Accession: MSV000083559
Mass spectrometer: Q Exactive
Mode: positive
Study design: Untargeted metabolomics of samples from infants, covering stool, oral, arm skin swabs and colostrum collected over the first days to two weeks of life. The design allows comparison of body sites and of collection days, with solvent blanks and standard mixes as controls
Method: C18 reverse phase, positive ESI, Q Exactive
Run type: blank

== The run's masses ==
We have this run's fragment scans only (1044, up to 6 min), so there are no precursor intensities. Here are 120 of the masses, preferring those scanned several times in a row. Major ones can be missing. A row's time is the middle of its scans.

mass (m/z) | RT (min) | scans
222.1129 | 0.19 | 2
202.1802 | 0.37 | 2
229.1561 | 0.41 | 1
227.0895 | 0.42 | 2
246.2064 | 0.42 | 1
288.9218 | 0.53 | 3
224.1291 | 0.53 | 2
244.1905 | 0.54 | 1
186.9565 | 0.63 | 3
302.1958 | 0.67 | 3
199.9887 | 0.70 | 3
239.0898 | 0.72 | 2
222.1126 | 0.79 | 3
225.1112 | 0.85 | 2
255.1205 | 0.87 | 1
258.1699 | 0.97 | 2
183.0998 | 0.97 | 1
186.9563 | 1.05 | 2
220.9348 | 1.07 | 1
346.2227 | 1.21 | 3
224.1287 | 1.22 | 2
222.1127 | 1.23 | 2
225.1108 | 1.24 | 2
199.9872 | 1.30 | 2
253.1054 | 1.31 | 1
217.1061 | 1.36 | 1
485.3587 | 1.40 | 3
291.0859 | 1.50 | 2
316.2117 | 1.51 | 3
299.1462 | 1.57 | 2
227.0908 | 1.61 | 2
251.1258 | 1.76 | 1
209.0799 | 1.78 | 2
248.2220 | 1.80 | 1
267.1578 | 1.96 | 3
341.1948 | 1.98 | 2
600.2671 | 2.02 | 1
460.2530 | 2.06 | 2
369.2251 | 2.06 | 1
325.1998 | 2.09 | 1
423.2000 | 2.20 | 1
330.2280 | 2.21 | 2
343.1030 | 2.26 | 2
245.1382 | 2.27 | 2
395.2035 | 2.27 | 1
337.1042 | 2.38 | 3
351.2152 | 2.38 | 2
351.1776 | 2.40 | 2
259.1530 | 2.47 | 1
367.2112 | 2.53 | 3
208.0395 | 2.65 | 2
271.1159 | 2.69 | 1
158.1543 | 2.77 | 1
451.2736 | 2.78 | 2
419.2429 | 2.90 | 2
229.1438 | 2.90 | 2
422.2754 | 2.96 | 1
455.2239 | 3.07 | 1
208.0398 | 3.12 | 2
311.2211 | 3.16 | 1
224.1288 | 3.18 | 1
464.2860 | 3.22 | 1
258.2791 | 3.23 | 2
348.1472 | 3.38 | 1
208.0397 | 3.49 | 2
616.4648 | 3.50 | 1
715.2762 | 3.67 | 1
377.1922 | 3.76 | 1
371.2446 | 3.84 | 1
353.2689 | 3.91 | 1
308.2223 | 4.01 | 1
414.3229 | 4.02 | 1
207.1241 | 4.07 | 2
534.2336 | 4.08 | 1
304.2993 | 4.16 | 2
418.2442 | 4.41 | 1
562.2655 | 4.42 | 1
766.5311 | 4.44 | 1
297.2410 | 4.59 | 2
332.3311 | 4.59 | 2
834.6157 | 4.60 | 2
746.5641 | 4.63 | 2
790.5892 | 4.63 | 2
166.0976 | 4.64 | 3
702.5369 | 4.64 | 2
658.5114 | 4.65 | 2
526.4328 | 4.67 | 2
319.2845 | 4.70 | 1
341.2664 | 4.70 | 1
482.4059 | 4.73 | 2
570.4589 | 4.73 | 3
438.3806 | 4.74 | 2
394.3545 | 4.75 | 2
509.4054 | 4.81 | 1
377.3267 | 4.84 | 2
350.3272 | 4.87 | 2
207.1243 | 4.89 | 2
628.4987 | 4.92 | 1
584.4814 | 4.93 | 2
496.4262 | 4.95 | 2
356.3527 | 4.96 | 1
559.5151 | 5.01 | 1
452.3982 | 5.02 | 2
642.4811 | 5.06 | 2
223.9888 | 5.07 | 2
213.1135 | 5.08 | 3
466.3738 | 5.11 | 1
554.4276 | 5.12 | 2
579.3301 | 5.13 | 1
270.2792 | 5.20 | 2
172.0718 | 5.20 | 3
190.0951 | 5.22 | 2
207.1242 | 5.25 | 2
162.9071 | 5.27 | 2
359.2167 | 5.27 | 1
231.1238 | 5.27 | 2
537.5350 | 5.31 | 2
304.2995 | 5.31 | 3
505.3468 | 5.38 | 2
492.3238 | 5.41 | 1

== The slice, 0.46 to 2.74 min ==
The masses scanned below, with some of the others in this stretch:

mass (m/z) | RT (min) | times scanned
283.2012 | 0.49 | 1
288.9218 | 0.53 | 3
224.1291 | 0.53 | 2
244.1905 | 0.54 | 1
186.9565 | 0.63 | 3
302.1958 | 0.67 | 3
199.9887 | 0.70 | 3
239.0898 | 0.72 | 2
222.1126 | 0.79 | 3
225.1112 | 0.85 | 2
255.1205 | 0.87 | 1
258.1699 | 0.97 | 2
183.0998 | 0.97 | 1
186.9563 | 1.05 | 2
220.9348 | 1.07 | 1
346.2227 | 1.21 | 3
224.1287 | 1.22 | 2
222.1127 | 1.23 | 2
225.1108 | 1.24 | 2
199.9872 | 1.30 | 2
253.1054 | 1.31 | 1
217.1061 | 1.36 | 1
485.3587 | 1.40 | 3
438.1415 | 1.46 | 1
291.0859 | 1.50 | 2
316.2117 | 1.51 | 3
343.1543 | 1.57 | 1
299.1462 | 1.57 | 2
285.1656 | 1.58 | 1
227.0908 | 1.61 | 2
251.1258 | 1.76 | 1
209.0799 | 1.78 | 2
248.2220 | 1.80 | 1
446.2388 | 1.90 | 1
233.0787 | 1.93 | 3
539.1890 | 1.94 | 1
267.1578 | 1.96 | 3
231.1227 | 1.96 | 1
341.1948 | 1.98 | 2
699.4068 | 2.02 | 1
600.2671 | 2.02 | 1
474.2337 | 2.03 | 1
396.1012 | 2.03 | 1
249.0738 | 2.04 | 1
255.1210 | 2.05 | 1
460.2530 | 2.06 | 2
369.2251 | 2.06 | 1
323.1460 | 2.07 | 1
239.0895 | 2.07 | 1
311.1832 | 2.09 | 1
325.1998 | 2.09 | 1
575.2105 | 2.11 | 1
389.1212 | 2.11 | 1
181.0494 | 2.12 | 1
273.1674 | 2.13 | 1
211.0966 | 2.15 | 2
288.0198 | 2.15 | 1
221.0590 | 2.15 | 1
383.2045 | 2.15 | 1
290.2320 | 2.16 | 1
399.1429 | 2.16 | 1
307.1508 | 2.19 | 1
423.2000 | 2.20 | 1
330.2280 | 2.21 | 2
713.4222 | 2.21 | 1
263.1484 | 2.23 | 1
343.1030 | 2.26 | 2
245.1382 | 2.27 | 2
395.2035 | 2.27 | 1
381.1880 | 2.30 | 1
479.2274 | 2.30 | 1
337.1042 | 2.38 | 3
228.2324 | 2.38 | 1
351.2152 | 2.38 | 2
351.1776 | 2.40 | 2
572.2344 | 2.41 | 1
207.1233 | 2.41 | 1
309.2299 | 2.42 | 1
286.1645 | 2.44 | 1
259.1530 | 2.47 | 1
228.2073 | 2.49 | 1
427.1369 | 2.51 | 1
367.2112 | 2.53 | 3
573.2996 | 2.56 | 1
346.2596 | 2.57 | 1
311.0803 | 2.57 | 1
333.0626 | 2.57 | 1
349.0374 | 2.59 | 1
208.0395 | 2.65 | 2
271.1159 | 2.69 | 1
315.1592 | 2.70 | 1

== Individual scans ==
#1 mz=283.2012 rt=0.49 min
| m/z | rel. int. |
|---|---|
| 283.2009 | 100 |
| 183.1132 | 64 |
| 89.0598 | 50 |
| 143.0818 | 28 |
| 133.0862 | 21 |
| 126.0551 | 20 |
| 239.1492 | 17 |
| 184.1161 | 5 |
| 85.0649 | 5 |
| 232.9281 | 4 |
C15H27N2O3+; most likely C15H26N2O3 as [M+H]+. No structure assigned.
Chance of each structure for C15H26N2O3 [M+H]+: CC1(C)CC(O)CC(C)(C)N1CCN1C(=O)CCC1=O (in silico) 14%; none of these 86%
Assigned peaks: 85.0649 C5H9O+; 126.0551 C6H8NO2+; 143.0818 C6H11N2O2+; 183.1132 C9H15N2O2+; 283.2009 precursor

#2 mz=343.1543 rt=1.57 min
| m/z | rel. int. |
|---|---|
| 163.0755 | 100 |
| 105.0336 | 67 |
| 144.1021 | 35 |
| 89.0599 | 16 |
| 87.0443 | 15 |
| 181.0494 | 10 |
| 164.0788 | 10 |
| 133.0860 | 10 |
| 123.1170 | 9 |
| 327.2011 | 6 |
Ion formula C20H23O5+; adduct and structure open.
Assigned peaks: 87.0443 C4H7O2+; 105.0336 C7H5O+; 123.1170 C9H15+; 163.0755 C10H11O2+; 181.0494 C9H9O4+

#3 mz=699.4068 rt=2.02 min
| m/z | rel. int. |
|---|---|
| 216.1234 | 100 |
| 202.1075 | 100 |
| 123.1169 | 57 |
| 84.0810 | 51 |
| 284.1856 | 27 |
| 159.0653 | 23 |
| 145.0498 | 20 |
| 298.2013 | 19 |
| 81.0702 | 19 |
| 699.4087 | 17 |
Fragments with one fitting formula: 123.1169 C9H15+, 84.0810 C5H10N+, 81.0702 C6H9+. Commonly read as 84.0810 (lysine or pipecolate immonium), though other structures fit. No confident formula. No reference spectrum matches.

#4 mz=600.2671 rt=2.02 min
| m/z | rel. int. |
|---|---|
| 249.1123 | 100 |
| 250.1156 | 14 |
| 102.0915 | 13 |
Ion formula C28H42NO13+; adduct and structure open.
Assigned peaks: 249.1123 C14H17O4+

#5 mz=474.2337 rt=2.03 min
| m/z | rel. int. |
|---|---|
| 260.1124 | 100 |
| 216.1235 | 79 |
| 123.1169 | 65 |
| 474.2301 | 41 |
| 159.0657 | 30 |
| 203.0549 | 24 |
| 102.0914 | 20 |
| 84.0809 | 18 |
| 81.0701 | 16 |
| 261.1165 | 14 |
Ion formula probably C22H36NO10+.
Assigned peaks: 81.0701 C6H9+; 84.0809 C5H10N+; 102.0914 C5H12NO+; 123.1169 C9H15+; 159.0657 C7H11O4+; 203.0549 C8H11O6+; 216.1235 C10H18NO4+; 260.1124 C11H18NO6+; 474.2301 precursor

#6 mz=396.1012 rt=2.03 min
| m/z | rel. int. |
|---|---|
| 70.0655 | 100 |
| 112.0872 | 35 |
Fragments with one fitting formula: 70.0655 C4H8N+. Commonly read as 70.0655 (proline immonium), though other structures fit. Candidate ion formulas, none certain: C20H18N3O4S+ 0.33. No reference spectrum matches.

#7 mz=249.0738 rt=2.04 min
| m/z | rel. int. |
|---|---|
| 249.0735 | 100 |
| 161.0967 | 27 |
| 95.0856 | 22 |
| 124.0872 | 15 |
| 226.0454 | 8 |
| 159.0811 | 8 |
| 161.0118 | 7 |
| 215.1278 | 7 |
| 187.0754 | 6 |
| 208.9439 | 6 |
Fragments with one fitting formula: 95.0856 C7H11+. No confident formula. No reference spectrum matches.

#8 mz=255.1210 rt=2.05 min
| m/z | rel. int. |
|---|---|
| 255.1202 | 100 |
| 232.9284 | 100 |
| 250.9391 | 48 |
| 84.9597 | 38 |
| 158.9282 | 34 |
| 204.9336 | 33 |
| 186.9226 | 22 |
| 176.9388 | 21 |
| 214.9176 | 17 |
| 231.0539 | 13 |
Reads as inorganic or metal-containing ion.

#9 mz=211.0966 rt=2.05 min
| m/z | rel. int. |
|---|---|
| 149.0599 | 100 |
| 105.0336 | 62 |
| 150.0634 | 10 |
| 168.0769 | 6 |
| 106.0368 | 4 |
[M+H]+ of C11H14O4; best candidate, uncertain: 2-(2-Hydroxyethoxy)ethyl benzoate, O=C(OCCOCCO)c1ccccc1.
Chance of each structure for C11H14O4 [M+H]+: 2-(2-Hydroxyethoxy)ethyl benzoate, O=C(OCCOCCO)c1ccccc1 61%; none of these 39%
Assigned peaks: 105.0336 C7H5O+; 149.0599 C9H9O2+ (loss of C2H6O2)

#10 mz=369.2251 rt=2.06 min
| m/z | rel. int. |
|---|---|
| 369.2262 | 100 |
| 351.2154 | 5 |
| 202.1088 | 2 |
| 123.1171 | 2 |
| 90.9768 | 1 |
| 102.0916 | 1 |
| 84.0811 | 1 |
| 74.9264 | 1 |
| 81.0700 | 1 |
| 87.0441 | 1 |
Mass differences fit H2O to 351.2154. Fragments with one fitting formula: 123.1171 C9H15+, 87.0441 C4H7O2+, 84.0811 C5H10N+, 81.0700 C6H9+. Commonly read as 84.0811 (lysine or pipecolate immonium), though other structures fit. No confident formula. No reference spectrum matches.

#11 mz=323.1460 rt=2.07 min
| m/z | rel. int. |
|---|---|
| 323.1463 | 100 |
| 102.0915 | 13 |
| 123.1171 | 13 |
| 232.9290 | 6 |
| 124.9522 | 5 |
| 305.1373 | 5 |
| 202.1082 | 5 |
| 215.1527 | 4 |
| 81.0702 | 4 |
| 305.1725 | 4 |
Fragments with one fitting formula: 123.1171 C9H15+, 81.0702 C6H9+. No confident formula. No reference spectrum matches.

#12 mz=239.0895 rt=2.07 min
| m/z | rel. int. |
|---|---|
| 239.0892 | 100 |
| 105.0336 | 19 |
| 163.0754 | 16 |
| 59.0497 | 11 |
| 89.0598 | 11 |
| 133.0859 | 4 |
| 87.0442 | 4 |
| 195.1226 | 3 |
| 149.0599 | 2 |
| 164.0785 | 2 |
[M+Na]+ of C10H16O5; best candidate, uncertain: Lactone G (AA-DEG), O=C1CCCCC(=O)OCCOCCO1. Another ion of the same compound would help confirm this.
Assigned peaks: 59.0497 C3H7O+; 87.0442 C4H7O2+; 89.0598 C4H9O2+; 105.0336 C7H5O+; 133.0859 C6H13O3+; 149.0599 C9H9O2+; 163.0754 C10H11O2+; 239.0892 precursor

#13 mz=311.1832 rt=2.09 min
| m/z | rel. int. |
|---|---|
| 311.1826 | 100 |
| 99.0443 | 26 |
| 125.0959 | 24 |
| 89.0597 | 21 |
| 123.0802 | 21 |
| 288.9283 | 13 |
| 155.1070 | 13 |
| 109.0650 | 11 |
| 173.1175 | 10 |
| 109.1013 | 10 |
Fragments with one fitting formula: 109.1013 C8H13+, 89.0597 C4H9O2+. Commonly read as 89.0597 (polyethylene glycol unit), though other structures fit. No confident formula. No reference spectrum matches.

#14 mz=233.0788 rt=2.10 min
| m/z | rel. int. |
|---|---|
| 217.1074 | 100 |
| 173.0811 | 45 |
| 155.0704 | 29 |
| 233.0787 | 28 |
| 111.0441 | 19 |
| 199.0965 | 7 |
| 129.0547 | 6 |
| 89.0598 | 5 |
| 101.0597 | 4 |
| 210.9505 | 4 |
Reads as inorganic or metal-containing ion. A better scan would help confirm this.

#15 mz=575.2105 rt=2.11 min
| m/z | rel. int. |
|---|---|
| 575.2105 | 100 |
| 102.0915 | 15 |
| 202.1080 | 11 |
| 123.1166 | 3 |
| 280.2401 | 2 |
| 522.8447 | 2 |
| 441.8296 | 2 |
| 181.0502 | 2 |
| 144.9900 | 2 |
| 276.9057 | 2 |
Ion formula C27H36NaO12+; adduct and structure open. Another ion of the same compound would help confirm this.

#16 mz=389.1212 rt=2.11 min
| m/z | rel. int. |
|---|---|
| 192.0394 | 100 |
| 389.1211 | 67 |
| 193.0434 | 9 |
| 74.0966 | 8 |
C18H22NaO8+; most likely C18H22O8 as [M+Na]+. No structure assigned.
Assigned peaks: 192.0394 C8H9NaO4+•; 389.1211 precursor

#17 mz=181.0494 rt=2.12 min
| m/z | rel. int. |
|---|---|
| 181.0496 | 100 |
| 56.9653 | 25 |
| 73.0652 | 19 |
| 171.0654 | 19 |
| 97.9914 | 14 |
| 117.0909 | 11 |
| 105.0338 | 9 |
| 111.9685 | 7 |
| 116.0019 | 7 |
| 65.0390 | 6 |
Ion formula C9H9O4+; adduct and structure open. Possibly formed in the source.

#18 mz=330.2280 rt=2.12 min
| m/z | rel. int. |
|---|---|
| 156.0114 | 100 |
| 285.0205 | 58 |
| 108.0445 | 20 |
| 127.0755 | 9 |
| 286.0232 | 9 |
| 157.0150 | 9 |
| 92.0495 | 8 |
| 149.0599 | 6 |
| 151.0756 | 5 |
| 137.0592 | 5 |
Ion formula probably C17H32NO5+. A better scan would help confirm this. Much of the strong signal is not assigned to this ion.

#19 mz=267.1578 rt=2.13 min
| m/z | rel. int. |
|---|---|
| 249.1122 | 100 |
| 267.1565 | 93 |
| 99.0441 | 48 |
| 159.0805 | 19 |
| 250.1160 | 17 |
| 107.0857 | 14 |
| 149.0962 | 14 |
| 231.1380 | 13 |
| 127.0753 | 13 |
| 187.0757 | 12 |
Ion formula probably C13H24NaO4+. A better scan would help confirm this.

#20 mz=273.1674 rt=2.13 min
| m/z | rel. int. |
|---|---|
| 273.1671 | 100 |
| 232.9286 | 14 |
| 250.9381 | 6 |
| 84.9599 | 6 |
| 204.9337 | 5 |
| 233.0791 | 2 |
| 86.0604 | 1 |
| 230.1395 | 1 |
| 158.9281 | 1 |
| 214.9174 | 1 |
Reads as inorganic or metal-containing ion.

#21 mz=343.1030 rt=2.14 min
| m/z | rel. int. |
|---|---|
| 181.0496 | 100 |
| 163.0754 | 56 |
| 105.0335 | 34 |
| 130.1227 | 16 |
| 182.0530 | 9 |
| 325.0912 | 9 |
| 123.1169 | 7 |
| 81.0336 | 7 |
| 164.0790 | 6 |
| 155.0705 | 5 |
[M+H-H2O]+ of C15H20O10; a weak lead is COc1cc(C(=O)OCC2OC(O)C(O)C(O)C2O)cc(OC)c1O or something close to it.
Assigned peaks: 81.0336 C5H5O+; 105.0335 C7H5O+; 123.1169 C9H15+; 155.0705 C8H11O3+; 163.0754 C10H11O2+; 181.0496 C9H9O4+; 325.0912 C15H17O8+ (loss of H2O)

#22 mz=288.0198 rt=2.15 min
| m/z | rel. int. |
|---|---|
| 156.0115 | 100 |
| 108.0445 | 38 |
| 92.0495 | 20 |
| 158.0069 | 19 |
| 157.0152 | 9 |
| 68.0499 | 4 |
[M+H]+ of C10H10ClN3O3S; best candidate, uncertain: Cc1onc(NS(=O)(=O)c2ccc(N)cc2)c1Cl.
Chance of each structure for C10H10ClN3O3S [M+H]+: Cc1onc(NS(=O)(=O)c2ccc(N)cc2)c1Cl 67%; none of these 33%
Assigned peaks: 68.0499 C4H6N+; 92.0495 C6H6N+; 108.0445 C6H6NO+; 156.0115 C6H6NO2S+

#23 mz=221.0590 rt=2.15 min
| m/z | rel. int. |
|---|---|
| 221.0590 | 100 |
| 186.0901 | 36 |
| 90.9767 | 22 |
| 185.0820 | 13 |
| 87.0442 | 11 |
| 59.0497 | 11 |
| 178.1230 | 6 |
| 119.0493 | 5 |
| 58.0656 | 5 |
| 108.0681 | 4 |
C10H10ClN4+; most likely C10H9ClN4 as [M+H]+. No structure assigned.

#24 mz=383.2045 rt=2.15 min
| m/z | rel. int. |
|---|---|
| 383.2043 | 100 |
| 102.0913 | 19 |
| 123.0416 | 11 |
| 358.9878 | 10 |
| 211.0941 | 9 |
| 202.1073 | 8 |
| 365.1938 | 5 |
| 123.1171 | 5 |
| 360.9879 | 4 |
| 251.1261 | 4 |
Mass differences fit H2O to 365.1938. Fragments with one fitting formula: 123.1171 C9H15+. No confident formula. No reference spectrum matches.

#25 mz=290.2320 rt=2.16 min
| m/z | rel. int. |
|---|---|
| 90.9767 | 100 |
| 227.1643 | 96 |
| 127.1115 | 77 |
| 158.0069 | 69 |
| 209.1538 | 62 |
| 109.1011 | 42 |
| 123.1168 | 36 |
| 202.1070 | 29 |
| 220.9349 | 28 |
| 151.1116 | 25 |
No confident formula. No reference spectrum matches.

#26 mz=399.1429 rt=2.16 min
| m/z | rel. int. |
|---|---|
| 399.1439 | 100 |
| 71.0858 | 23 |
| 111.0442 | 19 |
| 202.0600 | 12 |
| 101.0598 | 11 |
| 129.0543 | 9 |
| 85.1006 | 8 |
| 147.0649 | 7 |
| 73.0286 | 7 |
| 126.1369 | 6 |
Ion formula probably C20H24NaO7+.
Assigned peaks: 71.0858 C5H11+; 73.0286 C3H5O2+; 85.1006 C6H13+; 101.0598 C5H9O2+; 111.0442 C6H7O2+; 129.0543 C6H9O3+; 147.0649 C6H11O4+; 202.0600 C10H11NaO3+•; 399.1439 precursor

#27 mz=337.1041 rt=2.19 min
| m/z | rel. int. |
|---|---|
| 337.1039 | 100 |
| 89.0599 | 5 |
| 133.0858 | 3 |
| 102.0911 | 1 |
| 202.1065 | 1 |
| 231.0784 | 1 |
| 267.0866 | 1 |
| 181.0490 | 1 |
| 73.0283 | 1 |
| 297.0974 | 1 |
[M+Na]+ of C18H18O5, probably Diethylene glycol dibenzoate, O=C(OCCOCCOC(=O)c1ccccc1)c1ccccc1. Another ion of the same compound would help confirm this.
Assigned peaks: 73.0283 C3H5O2+; 181.0490 C9H9O4+; 231.0784 C15H12NaO+; 337.1039 precursor

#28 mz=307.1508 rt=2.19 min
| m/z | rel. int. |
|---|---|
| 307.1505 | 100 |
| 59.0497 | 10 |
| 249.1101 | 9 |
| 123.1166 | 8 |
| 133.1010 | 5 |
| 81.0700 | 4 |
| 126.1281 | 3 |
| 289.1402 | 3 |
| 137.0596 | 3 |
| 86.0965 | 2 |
Mass differences fit H2O to 289.1402. Fragments with one fitting formula: 133.1010 C10H13+, 123.1166 C9H15+, 86.0965 C5H12N+, 81.0700 C6H9+, 59.0497 C3H7O+. Commonly read as 86.0965 (leucine or isoleucine immonium), though other structures fit. No confident formula. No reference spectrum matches.

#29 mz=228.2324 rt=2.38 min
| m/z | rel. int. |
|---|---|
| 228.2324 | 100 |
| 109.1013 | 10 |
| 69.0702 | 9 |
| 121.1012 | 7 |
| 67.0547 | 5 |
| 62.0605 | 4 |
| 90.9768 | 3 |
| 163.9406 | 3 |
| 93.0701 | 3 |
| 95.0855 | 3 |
C14H30NO+; most likely C14H29NO as [M+H]+. No structure assigned.
Chance of each structure for C14H29NO [M+H]+: 2-(cyclododecylamino)ethanol, OCCNC1CCCCCCCCCCC1 18%; 2-(dodec-1-enylamino)ethanol, CCCCCCCCCCC=CNCCO 8%; none of these 74%
Assigned peaks: 62.0605 C2H8NO+; 67.0547 C5H7+; 69.0702 C5H9+; 93.0701 C7H9+; 95.0855 C7H11+; 109.1013 C8H13+; 121.1012 C9H13+; 228.2324 precursor

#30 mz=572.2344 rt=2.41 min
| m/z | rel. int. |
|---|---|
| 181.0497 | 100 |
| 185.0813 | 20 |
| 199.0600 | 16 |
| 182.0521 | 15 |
C26H38NO13+; most likely C26H34O13 as [M+NH4]+. No structure assigned.
Chance of each structure for C26H34O13 [M+NH4]+: COc1cc(C(=O)OCC2OC(Oc3c(OC)cc(CCCO)cc3OC)C(O)C(O)C2O)cc(OC)c1O (in silico) 8%; COc1cc(C(=O)OCC2OC(Oc3c(OC)cc(CC(C)O)cc3OC)C(O)C(O)C2O)cc(OC)c1O (in silico) 3%; none of these 89%
Assigned peaks: 181.0497 C9H9O4+; 185.0813 C9H13O4+; 199.0600 C9H11O5+

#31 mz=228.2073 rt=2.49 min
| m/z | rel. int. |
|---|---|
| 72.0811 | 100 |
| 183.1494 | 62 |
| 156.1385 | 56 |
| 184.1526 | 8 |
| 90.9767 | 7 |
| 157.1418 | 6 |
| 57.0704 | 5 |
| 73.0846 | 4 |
Ion formula C12H26N3O+; adduct and structure open.
Assigned peaks: 57.0704 C4H9+; 72.0811 C4H10N+; 156.1385 C9H18NO+ (loss of C3H8N2); 183.1494 C10H19N2O+ (loss of C2H7N)

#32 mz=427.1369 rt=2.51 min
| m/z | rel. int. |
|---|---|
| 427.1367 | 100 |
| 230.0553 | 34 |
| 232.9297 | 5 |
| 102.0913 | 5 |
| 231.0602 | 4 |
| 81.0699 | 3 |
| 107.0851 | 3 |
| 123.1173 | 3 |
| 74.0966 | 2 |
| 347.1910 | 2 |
C21H24NaO8+; most likely C21H24O8 as [M+Na]+. No structure assigned.
Assigned peaks: 81.0699 C6H9+; 107.0851 C8H11+; 123.1173 C9H15+; 230.0553 C11H11NaO4+•; 427.1367 precursor

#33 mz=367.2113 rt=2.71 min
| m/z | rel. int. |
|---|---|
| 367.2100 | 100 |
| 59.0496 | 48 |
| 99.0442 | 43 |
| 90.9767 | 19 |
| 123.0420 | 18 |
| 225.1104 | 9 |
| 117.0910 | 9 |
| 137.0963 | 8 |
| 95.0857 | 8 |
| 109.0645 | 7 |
Fragments with one fitting formula: 95.0857 C7H11+, 59.0496 C3H7O+. No confident formula. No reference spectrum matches.

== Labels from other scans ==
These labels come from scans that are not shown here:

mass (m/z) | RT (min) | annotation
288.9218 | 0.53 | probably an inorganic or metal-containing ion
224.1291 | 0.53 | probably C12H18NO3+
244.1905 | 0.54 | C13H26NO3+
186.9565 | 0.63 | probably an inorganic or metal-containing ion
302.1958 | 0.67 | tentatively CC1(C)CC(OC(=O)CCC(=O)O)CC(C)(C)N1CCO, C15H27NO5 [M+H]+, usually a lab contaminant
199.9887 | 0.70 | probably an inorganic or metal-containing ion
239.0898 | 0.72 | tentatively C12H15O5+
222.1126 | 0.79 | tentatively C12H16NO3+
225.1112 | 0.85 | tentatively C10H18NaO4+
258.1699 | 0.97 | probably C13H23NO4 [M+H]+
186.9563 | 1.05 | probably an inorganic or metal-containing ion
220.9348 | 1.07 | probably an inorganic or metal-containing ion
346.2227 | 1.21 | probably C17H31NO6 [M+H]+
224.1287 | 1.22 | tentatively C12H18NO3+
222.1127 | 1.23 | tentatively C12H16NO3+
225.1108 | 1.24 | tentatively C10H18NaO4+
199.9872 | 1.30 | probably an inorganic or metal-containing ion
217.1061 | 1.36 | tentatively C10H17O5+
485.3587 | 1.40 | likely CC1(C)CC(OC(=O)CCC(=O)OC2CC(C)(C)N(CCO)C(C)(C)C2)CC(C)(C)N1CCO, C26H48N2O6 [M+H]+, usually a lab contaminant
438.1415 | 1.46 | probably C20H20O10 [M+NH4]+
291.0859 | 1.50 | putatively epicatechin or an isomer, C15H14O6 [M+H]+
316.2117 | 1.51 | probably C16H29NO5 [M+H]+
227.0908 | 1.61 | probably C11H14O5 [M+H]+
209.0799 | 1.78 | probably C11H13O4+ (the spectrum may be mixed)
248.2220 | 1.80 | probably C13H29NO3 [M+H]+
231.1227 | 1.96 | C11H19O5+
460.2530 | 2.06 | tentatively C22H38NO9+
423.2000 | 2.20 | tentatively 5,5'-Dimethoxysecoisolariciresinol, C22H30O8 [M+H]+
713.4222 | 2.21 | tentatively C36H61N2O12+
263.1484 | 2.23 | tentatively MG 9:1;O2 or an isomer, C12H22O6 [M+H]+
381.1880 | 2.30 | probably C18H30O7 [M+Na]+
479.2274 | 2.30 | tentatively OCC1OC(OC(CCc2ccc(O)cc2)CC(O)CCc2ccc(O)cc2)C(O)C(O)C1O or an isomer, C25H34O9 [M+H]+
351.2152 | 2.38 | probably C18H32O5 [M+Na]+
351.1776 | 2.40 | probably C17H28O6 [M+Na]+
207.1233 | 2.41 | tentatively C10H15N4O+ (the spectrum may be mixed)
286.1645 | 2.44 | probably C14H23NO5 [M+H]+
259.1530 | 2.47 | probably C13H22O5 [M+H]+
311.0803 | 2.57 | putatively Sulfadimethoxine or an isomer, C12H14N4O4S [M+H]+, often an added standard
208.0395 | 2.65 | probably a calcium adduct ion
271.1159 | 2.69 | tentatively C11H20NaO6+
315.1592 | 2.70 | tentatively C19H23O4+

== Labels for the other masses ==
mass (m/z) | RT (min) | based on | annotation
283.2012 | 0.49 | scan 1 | probably C15H26N2O3 [M+H]+
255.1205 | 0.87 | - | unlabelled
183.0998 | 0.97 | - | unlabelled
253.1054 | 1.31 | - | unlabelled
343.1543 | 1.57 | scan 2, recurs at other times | C20H23O5+ (perhaps background, or a peak's tail)
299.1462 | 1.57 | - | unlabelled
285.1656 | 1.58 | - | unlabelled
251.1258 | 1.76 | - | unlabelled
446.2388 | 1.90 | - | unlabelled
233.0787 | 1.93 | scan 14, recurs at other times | probably an inorganic or metal-containing ion (perhaps background, or a peak's tail)
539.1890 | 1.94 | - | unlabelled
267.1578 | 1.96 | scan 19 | tentatively C13H24NaO4+
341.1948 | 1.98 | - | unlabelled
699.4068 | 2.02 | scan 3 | unlabelled
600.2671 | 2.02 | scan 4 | C28H42NO13+
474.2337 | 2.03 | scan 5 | tentatively C22H36NO10+
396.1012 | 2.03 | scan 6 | unlabelled
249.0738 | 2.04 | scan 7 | unlabelled
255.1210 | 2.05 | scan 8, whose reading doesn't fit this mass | unlabelled
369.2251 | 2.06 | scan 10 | unlabelled
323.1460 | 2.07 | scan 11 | unlabelled
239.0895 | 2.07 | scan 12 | tentatively Lactone G (AA-DEG), C10H16O5 [M+Na]+, usually a lab contaminant
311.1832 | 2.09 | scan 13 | unlabelled
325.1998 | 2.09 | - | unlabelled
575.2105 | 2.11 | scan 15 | probably C27H36NaO12+
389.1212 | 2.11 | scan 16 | probably C18H22O8 [M+Na]+
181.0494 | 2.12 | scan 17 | probably C9H9O4+
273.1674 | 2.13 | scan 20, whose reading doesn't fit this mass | unlabelled
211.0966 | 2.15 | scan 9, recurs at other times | tentatively 2-(2-Hydroxyethoxy)ethyl benzoate, C11H14O4 [M+H]+, usually a lab contaminant (perhaps background, or a peak's tail)
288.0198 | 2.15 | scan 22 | tentatively Cc1onc(NS(=O)(=O)c2ccc(N)cc2)c1Cl, C10H10ClN3O3S [M+H]+, often an added standard
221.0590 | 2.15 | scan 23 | probably C10H9ClN4 [M+H]+
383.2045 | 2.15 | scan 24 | unlabelled
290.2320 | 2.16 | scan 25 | unlabelled
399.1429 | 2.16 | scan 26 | tentatively C20H24NaO7+
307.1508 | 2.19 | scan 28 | unlabelled
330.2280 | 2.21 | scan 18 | tentatively C17H32NO5+ (the spectrum may be mixed)
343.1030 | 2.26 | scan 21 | tentatively COc1cc(C(=O)OCC2OC(O)C(O)C(O)C2O)cc(OC)c1O or an isomer, C15H20O10 [M+H-H2O]+
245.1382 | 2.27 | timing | probably [M+H-H2O]+ of the molecule that gives 263.1484 (tentatively MG 9:1;O2 or an isomer)
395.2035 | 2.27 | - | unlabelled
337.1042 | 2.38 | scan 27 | likely Diethylene glycol dibenzoate, C18H18O5 [M+Na]+, usually a lab contaminant
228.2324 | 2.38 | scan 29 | probably C14H29NO [M+H]+
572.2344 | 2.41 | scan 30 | probably C26H34O13 [M+NH4]+
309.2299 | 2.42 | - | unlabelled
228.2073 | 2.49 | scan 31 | C12H26N3O+
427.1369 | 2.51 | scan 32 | probably C21H24O8 [M+Na]+
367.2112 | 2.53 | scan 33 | unlabelled
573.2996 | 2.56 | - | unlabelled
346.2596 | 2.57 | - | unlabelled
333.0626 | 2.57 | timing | probably [M+Na]+ of the molecule that gives 311.0803 (putatively Sulfadimethoxine or an isomer), often an added standard
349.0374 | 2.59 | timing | probably [M+K]+ of the molecule that gives 311.0803 (putatively Sulfadimethoxine or an isomer), often an added standard

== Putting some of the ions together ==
- At 2.23 min, 2 masses probably come from one molecule, tentatively MG 9:1;O2 or an isomer (C12H22O6): 263.1484 [M+H]+ and 245.1382 [M+H-H2O]+.
- At 2.57 min, 3 masses probably come from one molecule, putatively Sulfadimethoxine or an isomer (C12H14N4O4S), often an added standard: 311.0803 [M+H]+, 333.0626 [M+Na]+ and 349.0374 [M+K]+.